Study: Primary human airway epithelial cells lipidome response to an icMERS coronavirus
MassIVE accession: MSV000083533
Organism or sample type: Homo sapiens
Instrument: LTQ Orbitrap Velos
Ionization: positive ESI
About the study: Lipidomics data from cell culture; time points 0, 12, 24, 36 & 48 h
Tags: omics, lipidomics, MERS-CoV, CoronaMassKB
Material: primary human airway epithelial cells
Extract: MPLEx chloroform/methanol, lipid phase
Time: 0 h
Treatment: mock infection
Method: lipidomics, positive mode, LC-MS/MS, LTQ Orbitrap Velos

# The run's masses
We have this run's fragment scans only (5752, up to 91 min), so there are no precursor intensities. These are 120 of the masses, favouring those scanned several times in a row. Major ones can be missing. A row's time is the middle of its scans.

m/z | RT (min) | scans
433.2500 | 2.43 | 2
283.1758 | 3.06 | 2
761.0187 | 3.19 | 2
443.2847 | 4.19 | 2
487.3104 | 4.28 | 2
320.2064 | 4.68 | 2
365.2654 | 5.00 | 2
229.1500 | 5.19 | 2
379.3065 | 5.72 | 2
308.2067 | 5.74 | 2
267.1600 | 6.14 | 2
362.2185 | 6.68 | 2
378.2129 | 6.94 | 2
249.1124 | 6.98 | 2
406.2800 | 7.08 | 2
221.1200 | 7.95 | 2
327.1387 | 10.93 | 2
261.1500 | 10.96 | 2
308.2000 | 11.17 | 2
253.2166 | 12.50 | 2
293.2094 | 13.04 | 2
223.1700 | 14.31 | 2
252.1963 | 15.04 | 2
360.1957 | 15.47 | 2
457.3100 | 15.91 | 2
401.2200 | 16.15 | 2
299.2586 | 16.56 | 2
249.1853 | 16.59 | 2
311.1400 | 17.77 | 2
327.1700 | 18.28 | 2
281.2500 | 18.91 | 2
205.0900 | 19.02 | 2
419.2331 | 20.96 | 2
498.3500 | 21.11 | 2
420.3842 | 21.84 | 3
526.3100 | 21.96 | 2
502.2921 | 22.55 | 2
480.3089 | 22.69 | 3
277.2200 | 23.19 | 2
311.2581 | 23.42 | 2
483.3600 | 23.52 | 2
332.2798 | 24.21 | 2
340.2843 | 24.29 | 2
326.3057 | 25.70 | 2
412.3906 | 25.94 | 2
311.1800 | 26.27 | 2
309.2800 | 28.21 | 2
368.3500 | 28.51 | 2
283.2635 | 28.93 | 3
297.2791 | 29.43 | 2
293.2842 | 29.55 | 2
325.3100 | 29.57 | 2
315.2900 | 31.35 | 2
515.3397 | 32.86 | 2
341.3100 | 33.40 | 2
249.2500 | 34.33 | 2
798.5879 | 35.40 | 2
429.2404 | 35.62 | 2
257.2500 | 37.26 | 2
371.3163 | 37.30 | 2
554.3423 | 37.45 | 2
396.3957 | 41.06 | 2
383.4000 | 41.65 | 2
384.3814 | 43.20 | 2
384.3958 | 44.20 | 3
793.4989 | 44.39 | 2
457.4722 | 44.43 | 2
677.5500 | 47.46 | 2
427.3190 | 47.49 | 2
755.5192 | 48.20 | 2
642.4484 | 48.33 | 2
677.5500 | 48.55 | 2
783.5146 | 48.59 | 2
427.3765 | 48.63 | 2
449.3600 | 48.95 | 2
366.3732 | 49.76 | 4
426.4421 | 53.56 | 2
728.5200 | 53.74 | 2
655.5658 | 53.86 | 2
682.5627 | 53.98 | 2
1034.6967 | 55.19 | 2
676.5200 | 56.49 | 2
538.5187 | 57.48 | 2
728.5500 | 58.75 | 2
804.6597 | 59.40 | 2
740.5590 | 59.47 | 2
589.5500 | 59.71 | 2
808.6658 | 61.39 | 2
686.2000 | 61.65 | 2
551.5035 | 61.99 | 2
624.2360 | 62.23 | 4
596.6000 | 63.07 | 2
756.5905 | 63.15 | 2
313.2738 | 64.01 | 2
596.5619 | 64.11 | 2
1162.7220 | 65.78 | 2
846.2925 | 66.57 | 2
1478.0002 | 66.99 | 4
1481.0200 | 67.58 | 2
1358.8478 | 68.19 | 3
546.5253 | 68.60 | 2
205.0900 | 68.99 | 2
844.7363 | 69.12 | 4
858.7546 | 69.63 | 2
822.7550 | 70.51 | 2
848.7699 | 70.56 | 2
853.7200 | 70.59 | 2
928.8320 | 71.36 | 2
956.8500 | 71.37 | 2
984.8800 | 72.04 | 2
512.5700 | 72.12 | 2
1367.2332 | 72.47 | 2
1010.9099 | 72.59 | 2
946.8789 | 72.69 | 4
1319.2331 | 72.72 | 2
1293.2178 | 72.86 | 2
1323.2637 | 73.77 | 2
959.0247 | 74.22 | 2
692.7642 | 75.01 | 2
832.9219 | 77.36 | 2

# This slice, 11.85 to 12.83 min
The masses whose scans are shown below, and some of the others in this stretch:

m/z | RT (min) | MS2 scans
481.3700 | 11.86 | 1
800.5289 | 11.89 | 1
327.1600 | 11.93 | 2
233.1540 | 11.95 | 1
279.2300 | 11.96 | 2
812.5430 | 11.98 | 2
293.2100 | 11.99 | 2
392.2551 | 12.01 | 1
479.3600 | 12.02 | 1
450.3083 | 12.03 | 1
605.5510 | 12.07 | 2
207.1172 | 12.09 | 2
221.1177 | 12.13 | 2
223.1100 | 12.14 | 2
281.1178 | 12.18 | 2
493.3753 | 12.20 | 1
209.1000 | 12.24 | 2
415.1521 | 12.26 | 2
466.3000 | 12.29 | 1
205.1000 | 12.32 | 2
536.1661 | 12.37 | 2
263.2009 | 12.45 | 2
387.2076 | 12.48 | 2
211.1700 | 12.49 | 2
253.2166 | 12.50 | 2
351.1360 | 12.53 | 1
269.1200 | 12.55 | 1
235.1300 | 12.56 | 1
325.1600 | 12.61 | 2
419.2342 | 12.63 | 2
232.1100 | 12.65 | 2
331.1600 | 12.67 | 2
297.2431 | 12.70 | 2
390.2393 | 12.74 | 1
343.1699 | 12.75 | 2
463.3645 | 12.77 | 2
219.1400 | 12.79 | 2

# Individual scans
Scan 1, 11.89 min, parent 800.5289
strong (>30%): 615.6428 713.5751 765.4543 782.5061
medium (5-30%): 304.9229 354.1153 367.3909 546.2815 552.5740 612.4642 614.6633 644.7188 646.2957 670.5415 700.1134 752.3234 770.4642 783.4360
Tentative composition C42H70N7O8+. Another ion of the same compound would help confirm this. Much of the strong signal is not assigned to this ion.

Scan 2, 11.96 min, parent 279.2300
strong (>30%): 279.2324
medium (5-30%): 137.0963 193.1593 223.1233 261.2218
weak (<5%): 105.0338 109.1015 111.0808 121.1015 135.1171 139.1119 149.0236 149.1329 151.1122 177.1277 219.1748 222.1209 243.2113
Ion formula C18H31O2+; adduct and structure open.
Assigned peaks: 279.2324 C18H31O2+ precursor; 261.2218 C18H29O+; 243.2113 C18H27+; 219.1748 C15H23O+; 193.1593 C13H21O+; 177.1277 C12H17O+; 151.1122 C10H15O+; 149.1329 C11H17+; 139.1119 C9H15O+; 137.0963 C9H13O+; 135.1171 C10H15+; 121.1015 C9H13+; 111.0808 C7H11O+; 109.1015 C8H13+; 105.0338 C7H5O+

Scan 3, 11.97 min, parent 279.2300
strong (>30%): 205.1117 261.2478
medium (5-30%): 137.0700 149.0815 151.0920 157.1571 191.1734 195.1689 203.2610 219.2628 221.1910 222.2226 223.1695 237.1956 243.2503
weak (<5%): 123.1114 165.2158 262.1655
Ion formula C18H31O2+; adduct and structure open. A better scan would help confirm this. Much of the strong signal is not assigned to this ion.

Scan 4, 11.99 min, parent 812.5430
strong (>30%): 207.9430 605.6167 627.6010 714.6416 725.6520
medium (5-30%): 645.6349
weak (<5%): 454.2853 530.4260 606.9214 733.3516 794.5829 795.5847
Tentative composition C44H79NO10P+. Much of the strong signal is not assigned to this ion.

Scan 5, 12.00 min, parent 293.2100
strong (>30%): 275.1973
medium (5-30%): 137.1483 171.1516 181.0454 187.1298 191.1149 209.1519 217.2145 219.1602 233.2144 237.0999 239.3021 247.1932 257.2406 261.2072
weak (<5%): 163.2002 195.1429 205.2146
Tentative composition C18H29O3+. A better scan would help confirm this.

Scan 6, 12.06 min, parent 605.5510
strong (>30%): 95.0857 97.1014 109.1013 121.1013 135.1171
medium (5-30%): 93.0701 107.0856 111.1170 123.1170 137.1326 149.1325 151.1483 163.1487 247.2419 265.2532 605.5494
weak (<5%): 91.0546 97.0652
Ion formula C39H73O4+; adduct and structure open. Likely class: Glycerolipids.
Assigned peaks: 605.5494 C39H73O4+ precursor; 265.2532 C18H33O+; 247.2419 C18H31+; 163.1487 C12H19+; 151.1483 C11H19+; 149.1325 C11H17+; 137.1326 C10H17+; 135.1171 C10H15+; 123.1170 C9H15+; 121.1013 C9H13+; 111.1170 C8H15+; 109.1013 C8H13+; 107.0856 C8H11+; 97.1014 C7H13+; 97.0652 C6H9O+; 95.0857 C7H11+; 93.0701 C7H9+; 91.0546 C7H7+

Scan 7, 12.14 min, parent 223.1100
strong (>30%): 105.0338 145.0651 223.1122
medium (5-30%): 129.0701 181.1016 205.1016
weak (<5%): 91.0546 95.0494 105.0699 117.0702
Ion C16H15O+, likely [M+H]+ of C16H14O; structure open.
Possible structures for C16H14O [M+H]+ (probability): Dypnone, CC(=CC(=O)c1ccccc1)c1ccccc1, p=0.07; 3-(4-methylphenyl)-1-phenylprop-2-en-1-one, Cc1ccc(C=CC(=O)c2ccccc2)cc1, p=0.07; 3-cyclohepta-1,3,6-trien-1-yl-1-phenylprop-2-en-1-one, O=C(C=CC1=CC=CCC=C1)c1ccccc1, p=0.07; 3-cyclohepta-1,4,6-trien-1-yl-1-phenylprop-2-en-1-one, O=C(C=CC1=CCC=CC=C1)c1ccccc1, p=0.03; none of these, p=0.76
Assigned peaks: 223.1122 C16H15O+ precursor; 205.1016 C16H13+; 181.1016 C14H13+; 145.0651 C10H9O+; 129.0701 C10H9+; 117.0702 C9H9+; 105.0338 C7H5O+; 95.0494 C6H7O+

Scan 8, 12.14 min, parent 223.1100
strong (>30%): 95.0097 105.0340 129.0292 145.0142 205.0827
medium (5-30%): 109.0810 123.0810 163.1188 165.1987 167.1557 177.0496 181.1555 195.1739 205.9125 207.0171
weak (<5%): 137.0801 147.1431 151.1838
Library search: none. No formula scored well. Small ions: 123.0810 C8H11O+.

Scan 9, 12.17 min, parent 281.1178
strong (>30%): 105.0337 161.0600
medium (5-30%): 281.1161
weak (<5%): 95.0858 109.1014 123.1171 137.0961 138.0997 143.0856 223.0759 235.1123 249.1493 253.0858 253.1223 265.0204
Level 3: related to the [M+H]+ ion of Dalosirvat, O=C(CCC(=O)c1ccc2c(c1)OCCO2)c1ccccc1, with -O (-15.9949 Da). So [M+H]+ of C18H16O3. Likely change: one oxygen fewer (a deoxy form). The scaffold is a hypothesis.
Assigned peaks: 281.1161 C18H17O3+ precursor; 235.1123 C17H15O+; 161.0600 C10H9O2+; 105.0337 C7H5O+

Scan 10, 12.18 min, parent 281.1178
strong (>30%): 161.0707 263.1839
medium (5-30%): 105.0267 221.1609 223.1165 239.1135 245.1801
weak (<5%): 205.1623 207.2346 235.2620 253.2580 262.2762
Ion formula C18H17O3+; adduct and structure open. A better scan would help confirm this. Much of the strong signal is not assigned to this ion.

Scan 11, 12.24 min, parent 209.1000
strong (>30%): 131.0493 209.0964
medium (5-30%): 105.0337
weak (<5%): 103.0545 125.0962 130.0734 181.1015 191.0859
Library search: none. Formula candidates: C12H17OS+, score 0.63. If C12H17OS+: fragments: 131.0493 C9H7O+, 105.0337 C7H5O+, 103.0545 C8H7+.

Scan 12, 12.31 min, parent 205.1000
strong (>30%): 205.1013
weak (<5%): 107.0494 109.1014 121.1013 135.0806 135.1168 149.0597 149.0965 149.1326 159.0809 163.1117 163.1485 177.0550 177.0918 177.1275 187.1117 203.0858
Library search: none. No formula scored well. Small ions: 109.1014 C8H13+.

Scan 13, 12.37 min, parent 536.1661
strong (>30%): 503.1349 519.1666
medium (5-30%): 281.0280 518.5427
Likely siloxane background ion. A better scan would help confirm this.

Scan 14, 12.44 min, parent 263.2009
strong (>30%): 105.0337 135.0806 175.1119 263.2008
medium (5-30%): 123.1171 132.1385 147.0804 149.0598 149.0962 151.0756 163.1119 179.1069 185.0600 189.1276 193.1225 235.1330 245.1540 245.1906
Tentative composition C17H27O2+.
Assigned peaks: 263.2008 C17H27O2+ precursor; 245.1906 C17H25O+; 193.1225 C12H17O2+; 189.1276 C13H17O+; 179.1069 C11H15O2+; 175.1119 C12H15O+; 163.1119 C11H15O+; 151.0756 C9H11O2+; 149.0962 C10H13O+; 149.0598 C9H9O2+; 147.0804 C10H11O+; 135.0806 C9H11O+; 123.1171 C9H15+; 105.0337 C7H5O+

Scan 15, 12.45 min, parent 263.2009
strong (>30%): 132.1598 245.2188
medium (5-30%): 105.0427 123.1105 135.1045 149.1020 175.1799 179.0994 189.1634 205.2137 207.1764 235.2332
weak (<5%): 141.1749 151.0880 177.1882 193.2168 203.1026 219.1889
Tentative composition C17H27O2+. A better scan would help confirm this. Much of the strong signal is not assigned to this ion.

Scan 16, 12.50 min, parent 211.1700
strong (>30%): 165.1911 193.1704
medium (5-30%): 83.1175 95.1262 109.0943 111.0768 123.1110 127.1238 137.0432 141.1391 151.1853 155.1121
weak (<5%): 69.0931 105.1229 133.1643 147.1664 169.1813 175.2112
Ion formula C13H23O2+; adduct and structure open. A better scan would help confirm this. Much of the strong signal is not assigned to this ion.

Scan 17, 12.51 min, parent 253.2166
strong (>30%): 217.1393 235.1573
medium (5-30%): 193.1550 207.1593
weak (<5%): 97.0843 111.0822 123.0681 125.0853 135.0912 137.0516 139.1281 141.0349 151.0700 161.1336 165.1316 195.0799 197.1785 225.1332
Ion formula C16H29O2+; adduct and structure open. A better scan would help confirm this. Much of the strong signal is not assigned to this ion.

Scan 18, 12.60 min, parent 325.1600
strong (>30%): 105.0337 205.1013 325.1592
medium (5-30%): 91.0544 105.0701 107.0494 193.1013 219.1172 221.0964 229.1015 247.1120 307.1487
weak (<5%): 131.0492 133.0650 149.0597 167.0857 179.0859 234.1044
Ion formula C24H21O+; adduct and structure open.
Assigned peaks: 325.1592 C24H21O+ precursor; 307.1487 C24H19+; 247.1120 C18H15O+; 229.1015 C18H13+; 221.0964 C16H13O+; 219.1172 C17H15+; 205.1013 C16H13+; 193.1013 C15H13+; 107.0494 C7H7O+; 105.0701 C8H9+; 105.0337 C7H5O+; 91.0544 C7H7+

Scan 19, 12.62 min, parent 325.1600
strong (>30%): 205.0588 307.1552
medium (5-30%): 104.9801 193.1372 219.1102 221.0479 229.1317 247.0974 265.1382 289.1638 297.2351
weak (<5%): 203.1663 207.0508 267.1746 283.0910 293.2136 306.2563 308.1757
Ion formula C24H21O+; adduct and structure open. A better scan would help confirm this. Much of the strong signal is not assigned to this ion.

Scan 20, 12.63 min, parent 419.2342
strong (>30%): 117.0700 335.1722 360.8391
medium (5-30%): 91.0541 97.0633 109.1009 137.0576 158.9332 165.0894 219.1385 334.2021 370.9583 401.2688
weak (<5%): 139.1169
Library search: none. No formula scored well. Small ions: 117.0700 C9H9+, 109.1009 C8H13+, 91.0541 C7H7+.

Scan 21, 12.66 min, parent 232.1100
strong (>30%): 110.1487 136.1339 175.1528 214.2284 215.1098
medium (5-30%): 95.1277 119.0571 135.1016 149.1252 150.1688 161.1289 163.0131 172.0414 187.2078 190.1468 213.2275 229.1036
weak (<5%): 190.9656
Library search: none. No formula scored well.

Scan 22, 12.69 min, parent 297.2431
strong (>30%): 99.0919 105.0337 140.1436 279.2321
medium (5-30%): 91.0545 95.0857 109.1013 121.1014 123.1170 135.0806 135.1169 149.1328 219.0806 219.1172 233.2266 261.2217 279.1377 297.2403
Ion formula C18H33O3+; adduct and structure open.
Assigned peaks: 297.2403 C18H33O3+ precursor; 279.2321 C18H31O2+; 261.2217 C18H29O+; 233.2266 C17H29+; 149.1328 C11H17+; 135.1169 C10H15+; 135.0806 C9H11O+; 123.1170 C9H15+; 121.1014 C9H13+; 109.1013 C8H13+; 105.0337 C7H5O+; 95.0857 C7H11+; 91.0545 C7H7+

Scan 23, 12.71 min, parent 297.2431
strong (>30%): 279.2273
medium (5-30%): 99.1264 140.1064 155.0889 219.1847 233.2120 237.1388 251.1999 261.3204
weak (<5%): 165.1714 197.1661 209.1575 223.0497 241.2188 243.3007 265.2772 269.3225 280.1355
Tentative composition C18H33O3+. Much of the strong signal is not assigned to this ion.

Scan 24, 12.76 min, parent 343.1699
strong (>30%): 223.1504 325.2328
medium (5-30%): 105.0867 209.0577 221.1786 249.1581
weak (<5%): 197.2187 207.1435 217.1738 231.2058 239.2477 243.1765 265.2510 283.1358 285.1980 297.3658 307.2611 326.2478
Tentative composition C24H23O2+. A better scan would help confirm this. Much of the strong signal is not assigned to this ion.

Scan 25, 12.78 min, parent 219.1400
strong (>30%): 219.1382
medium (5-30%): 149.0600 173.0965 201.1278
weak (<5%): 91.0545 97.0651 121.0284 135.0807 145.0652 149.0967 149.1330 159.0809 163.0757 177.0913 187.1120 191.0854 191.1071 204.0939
Ion C14H19O2+, likely [M+H]+ of C14H18O2; structure open.
Assigned peaks: 219.1382 C14H19O2+ precursor; 201.1278 C14H17O+; 191.1071 C12H15O2+; 177.0913 C11H13O2+; 173.0965 C12H13O+; 159.0809 C11H11O+; 149.0600 C9H9O2+; 145.0652 C10H9O+; 135.0807 C9H11O+; 121.0284 C7H5O2+; 97.0651 C6H9O+; 91.0545 C7H7+

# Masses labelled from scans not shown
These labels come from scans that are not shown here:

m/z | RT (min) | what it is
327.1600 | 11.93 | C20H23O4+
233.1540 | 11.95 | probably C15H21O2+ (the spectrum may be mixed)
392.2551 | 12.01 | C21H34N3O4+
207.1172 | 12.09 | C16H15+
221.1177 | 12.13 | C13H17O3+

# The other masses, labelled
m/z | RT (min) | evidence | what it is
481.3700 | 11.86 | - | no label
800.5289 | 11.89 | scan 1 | tentatively C42H70N7O8+ (the spectrum may be mixed)
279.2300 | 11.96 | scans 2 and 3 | C18H31O2+
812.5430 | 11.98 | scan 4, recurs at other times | tentatively C44H79NO10P+ (the spectrum may be mixed) (perhaps background, or a peak's tail)
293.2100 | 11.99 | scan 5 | tentatively C18H29O3+
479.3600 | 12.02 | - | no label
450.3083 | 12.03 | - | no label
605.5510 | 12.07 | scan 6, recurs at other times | C39H73O4+ (perhaps background, or a peak's tail)
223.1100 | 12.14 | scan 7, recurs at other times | probably C16H14O [M+H]+ (perhaps background, or a peak's tail)
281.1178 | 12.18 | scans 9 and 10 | probably C18H16O3 [M+H]+
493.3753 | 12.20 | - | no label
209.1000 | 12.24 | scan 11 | no label
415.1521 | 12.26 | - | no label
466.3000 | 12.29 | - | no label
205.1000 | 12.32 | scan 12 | no label
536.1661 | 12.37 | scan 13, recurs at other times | probably a siloxane background ion (perhaps background, or a peak's tail)
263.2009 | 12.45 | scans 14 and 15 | tentatively C17H27O2+
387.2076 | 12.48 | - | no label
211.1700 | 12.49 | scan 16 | probably C13H23O2+ (the spectrum may be mixed)
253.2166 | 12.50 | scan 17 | probably C16H29O2+ (the spectrum may be mixed)
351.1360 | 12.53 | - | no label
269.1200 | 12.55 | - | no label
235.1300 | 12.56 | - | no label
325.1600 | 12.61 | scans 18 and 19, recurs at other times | C24H21O+ (perhaps background, or a peak's tail)
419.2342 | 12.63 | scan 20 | no label
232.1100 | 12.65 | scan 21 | no label
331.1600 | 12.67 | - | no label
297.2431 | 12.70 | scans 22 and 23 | C18H33O3+
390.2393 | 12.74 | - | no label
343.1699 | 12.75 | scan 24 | tentatively C24H23O2+ (the spectrum may be mixed)
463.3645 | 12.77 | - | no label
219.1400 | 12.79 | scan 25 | probably C14H18O2 [M+H]+